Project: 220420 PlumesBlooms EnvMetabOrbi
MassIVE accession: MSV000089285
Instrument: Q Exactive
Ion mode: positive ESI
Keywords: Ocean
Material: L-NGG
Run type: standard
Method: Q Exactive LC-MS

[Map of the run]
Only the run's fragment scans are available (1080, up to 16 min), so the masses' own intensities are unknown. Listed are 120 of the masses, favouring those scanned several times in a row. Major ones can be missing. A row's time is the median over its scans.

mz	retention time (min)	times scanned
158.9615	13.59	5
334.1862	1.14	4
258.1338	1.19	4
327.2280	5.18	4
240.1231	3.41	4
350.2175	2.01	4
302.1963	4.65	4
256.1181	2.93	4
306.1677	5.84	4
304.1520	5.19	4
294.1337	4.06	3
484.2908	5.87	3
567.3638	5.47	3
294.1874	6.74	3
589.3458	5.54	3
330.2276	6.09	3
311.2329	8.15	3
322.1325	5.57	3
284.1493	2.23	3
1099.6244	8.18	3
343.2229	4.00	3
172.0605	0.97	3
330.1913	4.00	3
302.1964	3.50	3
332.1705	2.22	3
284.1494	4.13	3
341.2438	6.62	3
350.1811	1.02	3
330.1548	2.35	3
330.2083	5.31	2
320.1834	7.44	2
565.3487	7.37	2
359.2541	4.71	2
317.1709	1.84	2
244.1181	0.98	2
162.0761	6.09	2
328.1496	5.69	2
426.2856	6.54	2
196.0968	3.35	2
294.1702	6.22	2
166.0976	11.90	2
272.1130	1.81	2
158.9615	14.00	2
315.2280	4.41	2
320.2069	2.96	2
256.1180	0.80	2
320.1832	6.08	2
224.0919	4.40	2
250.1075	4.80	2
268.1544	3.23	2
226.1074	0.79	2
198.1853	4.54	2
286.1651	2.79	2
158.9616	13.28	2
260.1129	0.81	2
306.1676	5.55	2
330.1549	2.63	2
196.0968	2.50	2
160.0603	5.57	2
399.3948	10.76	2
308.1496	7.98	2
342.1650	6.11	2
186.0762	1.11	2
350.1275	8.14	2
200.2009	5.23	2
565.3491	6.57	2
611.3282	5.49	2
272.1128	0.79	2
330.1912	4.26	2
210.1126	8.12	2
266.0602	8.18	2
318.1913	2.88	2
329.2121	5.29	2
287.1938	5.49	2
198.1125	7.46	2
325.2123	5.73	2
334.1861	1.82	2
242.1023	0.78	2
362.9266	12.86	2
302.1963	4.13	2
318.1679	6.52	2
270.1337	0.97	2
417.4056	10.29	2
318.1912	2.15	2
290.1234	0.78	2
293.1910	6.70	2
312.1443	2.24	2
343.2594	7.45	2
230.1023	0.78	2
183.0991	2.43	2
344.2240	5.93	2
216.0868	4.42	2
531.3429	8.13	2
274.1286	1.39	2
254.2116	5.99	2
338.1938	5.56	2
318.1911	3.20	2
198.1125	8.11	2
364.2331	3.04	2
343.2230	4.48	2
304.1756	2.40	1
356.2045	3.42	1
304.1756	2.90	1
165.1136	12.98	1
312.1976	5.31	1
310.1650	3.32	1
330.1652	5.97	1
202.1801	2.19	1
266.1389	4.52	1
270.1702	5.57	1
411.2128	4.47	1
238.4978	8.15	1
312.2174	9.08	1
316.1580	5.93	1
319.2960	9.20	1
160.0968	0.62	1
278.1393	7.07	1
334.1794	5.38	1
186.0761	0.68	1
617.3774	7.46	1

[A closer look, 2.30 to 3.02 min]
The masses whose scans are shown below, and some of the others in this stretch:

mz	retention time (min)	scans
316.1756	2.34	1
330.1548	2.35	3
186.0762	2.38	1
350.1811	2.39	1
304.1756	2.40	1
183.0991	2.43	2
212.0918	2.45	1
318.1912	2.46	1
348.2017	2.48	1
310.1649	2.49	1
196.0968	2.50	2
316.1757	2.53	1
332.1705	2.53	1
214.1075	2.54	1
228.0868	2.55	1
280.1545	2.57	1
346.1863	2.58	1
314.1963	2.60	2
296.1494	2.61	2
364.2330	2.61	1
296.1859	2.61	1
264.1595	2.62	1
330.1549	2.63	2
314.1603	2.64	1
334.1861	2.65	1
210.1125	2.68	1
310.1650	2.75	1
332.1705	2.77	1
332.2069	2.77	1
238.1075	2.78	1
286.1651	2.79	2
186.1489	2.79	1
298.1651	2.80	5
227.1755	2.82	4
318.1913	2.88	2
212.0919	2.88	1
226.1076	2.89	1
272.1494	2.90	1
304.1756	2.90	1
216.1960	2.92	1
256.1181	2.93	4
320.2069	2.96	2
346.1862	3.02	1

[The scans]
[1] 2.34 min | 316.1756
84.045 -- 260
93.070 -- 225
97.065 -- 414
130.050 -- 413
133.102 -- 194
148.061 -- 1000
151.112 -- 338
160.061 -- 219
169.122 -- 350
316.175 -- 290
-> C15H26NO6+; most likely C15H25NO6 as [M+H]+. No structure assigned. Class: Carboxylic acids and derivatives.
Peaks:
316.175 C15H26NO6+ precursor
169.122 C10H17O2+
160.061 C6H10NO4+
151.112 C10H15O+
148.061 C5H10NO4+
133.102 C10H13+
97.065 C6H9O+
93.070 C7H9+
84.045 C4H6NO+

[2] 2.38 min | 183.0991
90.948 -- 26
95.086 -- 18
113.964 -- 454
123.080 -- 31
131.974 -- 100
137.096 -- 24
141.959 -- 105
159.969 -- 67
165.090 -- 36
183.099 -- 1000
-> Tentative composition C6H11N6O+. This spectrum alone may not be enough to confirm it.

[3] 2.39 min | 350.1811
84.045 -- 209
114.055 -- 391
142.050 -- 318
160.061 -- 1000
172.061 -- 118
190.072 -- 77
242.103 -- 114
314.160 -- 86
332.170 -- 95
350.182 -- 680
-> C15H28NO8+; most likely C15H27NO8 as [M+H]+. No structure assigned.
Peaks:
350.182 C15H28NO8+ precursor
332.170 C15H26NO7+
314.160 C15H24NO6+
190.072 C7H12NO5+
172.061 C7H10NO4+
160.061 C6H10NO4+
114.055 C5H8NO2+
84.045 C4H6NO+

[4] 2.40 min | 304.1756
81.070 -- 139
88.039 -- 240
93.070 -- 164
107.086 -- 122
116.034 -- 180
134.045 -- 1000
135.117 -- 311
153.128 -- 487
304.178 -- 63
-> C14H26NO6+; most likely C14H25NO6 as [M+H]+. No structure assigned.
Peaks:
304.178 C14H26NO6+ precursor
153.128 C10H17O+
135.117 C10H15+
134.045 C4H8NO4+
116.034 C4H6NO3+
107.086 C8H11+
93.070 C7H9+
88.039 C3H6NO2+
81.070 C6H9+
Candidates for C14H25NO6 [M+H]+, with the chance of each:
3-hydroxydecanoyl aspartic acid, CCCCCCCC(O)CC(=O)NC(CC(=O)O)C(=O)O (in silico): 15%
something else: 85%

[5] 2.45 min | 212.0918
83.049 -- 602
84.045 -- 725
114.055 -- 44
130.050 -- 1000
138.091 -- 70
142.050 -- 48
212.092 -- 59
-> Ion formula C10H14NO4+; adduct and structure open. Class: Carboxylic acids and derivatives.
Peaks:
212.092 C10H14NO4+ precursor
138.091 C8H12NO+
114.055 C5H8NO2+
84.045 C4H6NO+
83.049 C5H7O+

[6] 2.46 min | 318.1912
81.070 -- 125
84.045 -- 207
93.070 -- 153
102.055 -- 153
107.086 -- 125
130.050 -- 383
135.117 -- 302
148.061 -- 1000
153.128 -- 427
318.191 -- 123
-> C15H28NO6+; most likely C15H27NO6 as [M+H]+. No structure assigned.
Peaks:
318.191 C15H28NO6+ precursor
153.128 C10H17O+
148.061 C5H10NO4+
135.117 C10H15+
107.086 C8H11+
102.055 C4H8NO2+
93.070 C7H9+
84.045 C4H6NO+
81.070 C6H9+
Candidates for C15H27NO6 [M+H]+, with the chance of each:
O=C(O)CCC(NC(=O)CCCCCCCCCO)C(=O)O (in silico): 4%
3-hydroxydecanoyl glutamic acid, CCCCCCCC(O)CC(=O)NC(CCC(=O)O)C(=O)O (in silico): 4%
CCCCCC(O)CC(=O)C(C)NC(=O)CCC(O)C(=O)O: 3%
something else: 89%

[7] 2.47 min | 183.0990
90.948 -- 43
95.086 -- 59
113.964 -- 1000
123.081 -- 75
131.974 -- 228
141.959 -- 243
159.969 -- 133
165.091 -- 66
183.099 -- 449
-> Tentative composition C6H11N6O+. This spectrum alone may not be enough to confirm it. Some main peaks are unassigned, so the spectrum may be mixed.

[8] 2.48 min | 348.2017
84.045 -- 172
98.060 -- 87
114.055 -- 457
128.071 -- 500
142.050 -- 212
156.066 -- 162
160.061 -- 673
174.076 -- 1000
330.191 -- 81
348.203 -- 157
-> C16H30NO7+; most likely C16H29NO7 as [M+H]+. No structure assigned.
Peaks:
348.203 C16H30NO7+ precursor
330.191 C16H28NO6+
174.076 C7H12NO4+
160.061 C6H10NO4+
156.066 C7H10NO3+
128.071 C6H10NO2+
114.055 C5H8NO2+
98.060 C5H8NO+
84.045 C4H6NO+

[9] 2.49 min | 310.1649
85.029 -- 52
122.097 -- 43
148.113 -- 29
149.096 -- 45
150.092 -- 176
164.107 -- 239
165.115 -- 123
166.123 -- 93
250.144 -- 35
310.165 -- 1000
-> Ion formula C16H24NO5+; adduct and structure open.
Peaks:
310.165 C16H24NO5+ precursor
250.144 C14H20NO3+
166.123 C10H16NO+
165.115 C10H15NO+•
164.107 C10H14NO+
150.092 C9H12NO+
149.096 C10H13O+
148.113 C10H14N+
122.097 C8H12N+
85.029 C4H5O2+

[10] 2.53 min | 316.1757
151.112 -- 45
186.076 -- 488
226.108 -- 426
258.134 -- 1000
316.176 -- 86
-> Ion formula C15H26NO6+; adduct and structure open.
Peaks:
316.176 C15H26NO6+ precursor
258.134 C12H20NO5+
226.108 C11H16NO4+
186.076 C8H12NO4+
151.112 C10H15O+

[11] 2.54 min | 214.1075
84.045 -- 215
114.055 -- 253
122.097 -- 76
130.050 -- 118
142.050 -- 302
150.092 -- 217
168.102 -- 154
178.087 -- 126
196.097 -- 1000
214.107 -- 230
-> C10H16NO4+; most likely C10H15NO4 as [M+H]+. No structure assigned.
Peaks:
214.107 C10H16NO4+ precursor
196.097 C10H14NO3+
178.087 C10H12NO2+
168.102 C9H14NO2+
150.092 C9H12NO+
122.097 C8H12N+
114.055 C5H8NO2+
84.045 C4H6NO+

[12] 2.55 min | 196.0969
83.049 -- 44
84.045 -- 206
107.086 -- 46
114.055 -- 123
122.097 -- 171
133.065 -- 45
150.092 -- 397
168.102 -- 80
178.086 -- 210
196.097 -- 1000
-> Comes out with scan 11, and together they fit one molecule, C10H15NO4, as [M+H]+ there and [M+H-H2O]+ here. That would make the ion C10H14NO3+.
Peaks:
196.097 C10H14NO3+ precursor
178.086 C10H12NO2+
168.102 C9H14NO2+
150.092 C9H12NO+
133.065 C9H9O+
122.097 C8H12N+
114.055 C5H8NO2+
107.086 C8H11+
84.045 C4H6NO+
83.049 C5H7O+

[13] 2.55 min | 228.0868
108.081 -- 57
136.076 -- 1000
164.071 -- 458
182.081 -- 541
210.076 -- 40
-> Ion formula C10H14NO5+; adduct and structure open.
Peaks:
210.076 C10H12NO4+
182.081 C9H12NO3+
164.071 C9H10NO2+
136.076 C8H10NO+
108.081 C7H10N+

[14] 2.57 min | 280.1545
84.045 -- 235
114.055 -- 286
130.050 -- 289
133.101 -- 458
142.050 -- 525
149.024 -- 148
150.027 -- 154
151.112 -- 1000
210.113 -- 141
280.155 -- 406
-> Ion formula C15H22NO4+; adduct and structure open.
Peaks:
280.155 C15H22NO4+ precursor
210.113 C11H16NO3+
151.112 C10H15O+
149.024 C8H5O3+
133.101 C10H13+
114.055 C5H8NO2+
84.045 C4H6NO+

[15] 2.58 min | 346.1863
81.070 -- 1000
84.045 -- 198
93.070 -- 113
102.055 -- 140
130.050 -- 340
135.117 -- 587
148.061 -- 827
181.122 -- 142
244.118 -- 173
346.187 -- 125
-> C16H28NO7+; most likely C16H27NO7 as [M+H]+. No structure assigned.
Peaks:
346.187 C16H28NO7+ precursor
244.118 C11H18NO5+
181.122 C11H17O2+
148.061 C5H10NO4+
135.117 C10H15+
102.055 C4H8NO2+
93.070 C7H9+
84.045 C4H6NO+
81.070 C6H9+

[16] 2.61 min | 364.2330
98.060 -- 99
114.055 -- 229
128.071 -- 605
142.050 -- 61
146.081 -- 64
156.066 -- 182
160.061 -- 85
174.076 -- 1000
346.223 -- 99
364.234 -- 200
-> C17H34NO7+; most likely C17H33NO7 as [M+H]+. No structure assigned.
Peaks:
364.234 C17H34NO7+ precursor
346.223 C17H32NO6+
174.076 C7H12NO4+
160.061 C6H10NO4+
156.066 C7H10NO3+
146.081 C6H12NO3+
128.071 C6H10NO2+
114.055 C5H8NO2+
98.060 C5H8NO+

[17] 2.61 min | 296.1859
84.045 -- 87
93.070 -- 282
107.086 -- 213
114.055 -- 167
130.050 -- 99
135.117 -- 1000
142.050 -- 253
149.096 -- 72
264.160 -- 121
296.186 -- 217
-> Ion formula C16H26NO4+; adduct and structure open.
Peaks:
296.186 C16H26NO4+ precursor
264.160 C15H22NO3+
149.096 C10H13O+
135.117 C10H15+
114.055 C5H8NO2+
107.086 C8H11+
93.070 C7H9+
84.045 C4H6NO+

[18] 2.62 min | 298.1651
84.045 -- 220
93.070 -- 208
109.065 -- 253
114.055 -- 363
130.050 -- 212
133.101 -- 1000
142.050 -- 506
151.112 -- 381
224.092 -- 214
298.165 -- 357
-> Ion formula C15H24NO5+; adduct and structure open.
Peaks:
298.165 C15H24NO5+ precursor
224.092 C11H14NO4+
151.112 C10H15O+
133.101 C10H13+
114.055 C5H8NO2+
109.065 C7H9O+
93.070 C7H9+
84.045 C4H6NO+

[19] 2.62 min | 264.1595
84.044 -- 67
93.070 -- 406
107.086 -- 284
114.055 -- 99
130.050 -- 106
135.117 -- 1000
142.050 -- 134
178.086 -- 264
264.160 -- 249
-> Ion formula C15H22NO3+; adduct and structure open.
Peaks:
264.160 C15H22NO3+ precursor
178.086 C10H12NO2+
135.117 C10H15+
114.055 C5H8NO2+
107.086 C8H11+
93.070 C7H9+
84.044 C4H6NO+

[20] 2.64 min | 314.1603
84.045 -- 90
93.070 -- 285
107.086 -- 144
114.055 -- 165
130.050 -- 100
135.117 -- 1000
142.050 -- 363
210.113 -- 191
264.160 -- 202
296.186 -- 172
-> Tentative composition C15H24NO6+. This ion alone may not settle the call.
Peaks:
210.113 C11H16NO3+
135.117 C10H15+
114.055 C5H8NO2+
107.086 C8H11+
93.070 C7H9+
84.045 C4H6NO+

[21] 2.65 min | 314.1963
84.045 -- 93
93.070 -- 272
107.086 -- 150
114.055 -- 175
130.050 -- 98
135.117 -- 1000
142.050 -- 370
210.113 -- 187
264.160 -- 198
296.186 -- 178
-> C16H28NO5+; most likely C16H27NO5 as [M+H]+. No structure assigned.
Peaks:
296.186 C16H26NO4+
264.160 C15H22NO3+
210.113 C11H16NO3+
135.117 C10H15+
114.055 C5H8NO2+
107.086 C8H11+
93.070 C7H9+
84.045 C4H6NO+

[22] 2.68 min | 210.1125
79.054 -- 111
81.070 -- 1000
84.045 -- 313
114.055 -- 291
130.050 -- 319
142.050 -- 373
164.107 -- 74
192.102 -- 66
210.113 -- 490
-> Ion formula C11H16NO3+; adduct and structure open. Class: Carboxylic acids and derivatives.
Peaks:
210.113 C11H16NO3+ precursor
192.102 C11H14NO2+
164.107 C10H14NO+
114.055 C5H8NO2+
84.045 C4H6NO+
81.070 C6H9+
79.054 C6H7+

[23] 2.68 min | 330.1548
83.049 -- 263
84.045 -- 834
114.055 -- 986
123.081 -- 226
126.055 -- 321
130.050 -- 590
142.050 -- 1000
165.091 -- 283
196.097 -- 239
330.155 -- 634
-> Ion formula C15H24NO7+; adduct and structure open.
Peaks:
330.155 C15H24NO7+ precursor
196.097 C10H14NO3+
165.091 C10H13O2+
126.055 C6H8NO2+
123.081 C8H11O+
114.055 C5H8NO2+
84.045 C4H6NO+
83.049 C5H7O+

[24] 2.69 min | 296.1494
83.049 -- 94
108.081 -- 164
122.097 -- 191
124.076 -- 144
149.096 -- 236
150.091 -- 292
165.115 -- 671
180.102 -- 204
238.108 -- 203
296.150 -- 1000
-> Ion formula C15H22NO5+; adduct and structure open.
Peaks:
296.150 C15H22NO5+ precursor
238.108 C12H16NO4+
180.102 C10H14NO2+
165.115 C10H15NO+•
150.091 C9H12NO+
149.096 C10H13O+
124.076 C7H10NO+
122.097 C8H12N+
108.081 C7H10N+
83.049 C5H7O+

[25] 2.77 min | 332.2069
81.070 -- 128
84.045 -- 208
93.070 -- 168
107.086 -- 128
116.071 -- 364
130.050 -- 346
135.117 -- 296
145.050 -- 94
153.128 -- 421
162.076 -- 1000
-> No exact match. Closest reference: 3-hydroxydecanoyl glutamic acid, CCCCCCCC(O)CC(=O)NC(CCC(=O)O)C(=O)O ([M+H]+ 318.1911), shifted by +14.0157 (+CH2). 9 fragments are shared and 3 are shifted. Formula C16H29NO6, [M+H]+. Probably one more CH2 (methylated form or homolog); the site is not known. The link is tentative.
Peaks:
162.076 C6H12NO4+
153.128 C10H17O+
135.117 C10H15+
116.071 C5H10NO2+
107.086 C8H11+
93.070 C7H9+
84.045 C4H6NO+
81.070 C6H9+

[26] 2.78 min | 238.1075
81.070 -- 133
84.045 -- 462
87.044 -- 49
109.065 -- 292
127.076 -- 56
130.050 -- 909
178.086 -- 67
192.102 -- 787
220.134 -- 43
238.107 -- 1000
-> Ion formula C12H16NO4+; adduct and structure open.
Peaks:
238.107 C12H16NO4+ precursor
192.102 C11H14NO2+
178.086 C10H12NO2+
127.076 C7H11O2+
109.065 C7H9O+
87.044 C4H7O2+
84.045 C4H6NO+
81.070 C6H9+

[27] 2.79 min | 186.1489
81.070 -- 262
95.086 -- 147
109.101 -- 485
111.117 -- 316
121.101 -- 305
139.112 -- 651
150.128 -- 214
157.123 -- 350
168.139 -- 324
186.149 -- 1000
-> Ion formula C10H20NO2+; adduct and structure open.
Peaks:
186.149 C10H20NO2+ precursor
168.139 C10H18NO+
157.123 C9H17O2+
150.128 C10H16N+
139.112 C9H15O+
121.101 C9H13+
111.117 C8H15+
109.101 C8H13+
95.086 C7H11+
81.070 C6H9+

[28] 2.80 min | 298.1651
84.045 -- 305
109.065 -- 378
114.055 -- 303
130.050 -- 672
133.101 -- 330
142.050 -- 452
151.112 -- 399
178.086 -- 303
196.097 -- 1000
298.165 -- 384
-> Ion formula C15H24NO5+; adduct and structure open. Class: Carboxylic acids and derivatives.
Peaks:
298.165 C15H24NO5+ precursor
196.097 C10H14NO3+
178.086 C10H12NO2+
151.112 C10H15O+
133.101 C10H13+
114.055 C5H8NO2+
109.065 C7H9O+
84.045 C4H6NO+

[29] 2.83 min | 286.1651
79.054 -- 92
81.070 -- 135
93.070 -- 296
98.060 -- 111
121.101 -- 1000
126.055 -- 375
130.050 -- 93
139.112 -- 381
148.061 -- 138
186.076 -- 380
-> Ion formula C14H24NO5+; adduct and structure open. Class: Carboxylic acids and derivatives.
Peaks:
186.076 C8H12NO4+
148.061 C5H10NO4+
139.112 C9H15O+
126.055 C6H8NO2+
121.101 C9H13+
98.060 C5H8NO+
93.070 C7H9+
81.070 C6H9+
79.054 C6H7+

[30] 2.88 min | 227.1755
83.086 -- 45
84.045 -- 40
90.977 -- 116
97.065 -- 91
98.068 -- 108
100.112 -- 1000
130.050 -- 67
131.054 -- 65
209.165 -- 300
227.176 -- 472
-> C12H23N2O2+; most likely C12H22N2O2 as [M+H]+. No structure assigned.
Peaks:
227.176 C12H23N2O2+ precursor
209.165 C12H21N2O+
100.112 C6H14N+
97.065 C6H9O+
84.045 C4H6NO+
83.086 C6H11+
Candidates for C12H22N2O2 [M+H]+, with the chance of each:
1,8-diazacyclotetradecane-2,7-dione, O=C1CCCCC(=O)NCCCCCCN1: 59%
something else: 41%

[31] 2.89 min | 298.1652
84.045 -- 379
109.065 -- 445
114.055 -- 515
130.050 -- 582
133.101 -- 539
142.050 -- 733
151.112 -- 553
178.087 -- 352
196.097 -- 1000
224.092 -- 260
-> Ion formula C15H24NO5+; adduct and structure open.
Peaks:
224.092 C11H14NO4+
196.097 C10H14NO3+
178.087 C10H12NO2+
151.112 C10H15O+
133.101 C10H13+
114.055 C5H8NO2+
109.065 C7H9O+
84.045 C4H6NO+

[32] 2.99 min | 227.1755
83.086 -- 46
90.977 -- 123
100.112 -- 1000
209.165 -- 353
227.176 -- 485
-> Ion formula C12H23N2O2+; adduct and structure open.
Peaks:
227.176 C12H23N2O2+ precursor
209.165 C12H21N2O+
100.112 C6H14N+
83.086 C6H11+

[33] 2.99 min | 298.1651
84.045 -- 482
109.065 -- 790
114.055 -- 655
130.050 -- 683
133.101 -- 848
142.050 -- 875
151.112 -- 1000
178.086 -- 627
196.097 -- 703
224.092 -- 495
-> Ion formula C15H24NO5+; adduct and structure open.
Peaks:
224.092 C11H14NO4+
196.097 C10H14NO3+
178.086 C10H12NO2+
151.112 C10H15O+
133.101 C10H13+
114.055 C5H8NO2+
109.065 C7H9O+
84.045 C4H6NO+

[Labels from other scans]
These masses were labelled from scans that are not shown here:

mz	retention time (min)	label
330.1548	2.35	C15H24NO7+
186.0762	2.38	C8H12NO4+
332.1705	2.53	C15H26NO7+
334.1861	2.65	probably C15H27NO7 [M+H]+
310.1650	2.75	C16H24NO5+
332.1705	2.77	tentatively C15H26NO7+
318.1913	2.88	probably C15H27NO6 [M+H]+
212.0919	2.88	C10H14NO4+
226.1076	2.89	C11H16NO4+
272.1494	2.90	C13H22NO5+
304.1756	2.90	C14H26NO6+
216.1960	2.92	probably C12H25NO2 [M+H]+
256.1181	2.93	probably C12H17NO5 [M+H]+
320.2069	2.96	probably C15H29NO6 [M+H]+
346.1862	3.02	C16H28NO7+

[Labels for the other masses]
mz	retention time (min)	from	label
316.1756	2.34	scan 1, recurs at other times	probably C15H25NO6 [M+H]+ (perhaps background, or a peak's tail)
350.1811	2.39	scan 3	probably C15H27NO8 [M+H]+
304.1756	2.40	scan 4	probably C14H25NO6 [M+H]+
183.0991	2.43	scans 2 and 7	tentatively C6H11N6O+
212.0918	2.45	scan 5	C10H14NO4+
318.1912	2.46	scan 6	probably C15H27NO6 [M+H]+
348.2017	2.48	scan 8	probably C16H29NO7 [M+H]+
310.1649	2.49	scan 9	C16H24NO5+
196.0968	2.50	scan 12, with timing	probably [M+H-H2O]+ of the molecule that gives 214.1075 (C10H15NO4)
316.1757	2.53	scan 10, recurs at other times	C15H26NO6+ (perhaps background, or a peak's tail)
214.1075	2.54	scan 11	probably C10H15NO4 [M+H]+
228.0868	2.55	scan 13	C10H14NO5+
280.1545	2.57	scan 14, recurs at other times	C15H22NO4+ (perhaps background, or a peak's tail)
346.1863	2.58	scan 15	probably C16H27NO7 [M+H]+
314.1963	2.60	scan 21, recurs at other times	probably C16H27NO5 [M+H]+ (perhaps background, or a peak's tail)
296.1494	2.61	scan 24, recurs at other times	C15H22NO5+ (perhaps background, or a peak's tail)
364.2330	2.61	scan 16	probably C17H33NO7 [M+H]+
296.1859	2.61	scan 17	C16H26NO4+
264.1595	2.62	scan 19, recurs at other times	C15H22NO3+ (perhaps background, or a peak's tail)
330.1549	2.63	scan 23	C15H24NO7+
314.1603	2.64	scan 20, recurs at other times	tentatively C15H24NO6+ (perhaps background, or a peak's tail)
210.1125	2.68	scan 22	C11H16NO3+
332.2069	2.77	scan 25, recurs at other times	probably C16H29NO6 [M+H]+ (perhaps background, or a peak's tail)
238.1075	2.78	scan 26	C12H16NO4+
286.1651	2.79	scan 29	C14H24NO5+
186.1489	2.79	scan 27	C10H20NO2+
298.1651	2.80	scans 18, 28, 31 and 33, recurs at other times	C15H24NO5+ (perhaps background, or a peak's tail)
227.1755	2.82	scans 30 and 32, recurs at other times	probably C12H22N2O2 [M+H]+ (perhaps background, or a peak's tail)

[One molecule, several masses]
- At 2.54 min, 2 masses probably come from one molecule, C10H15NO4: 214.1075 [M+H]+ and 196.0968 [M+H-H2O]+.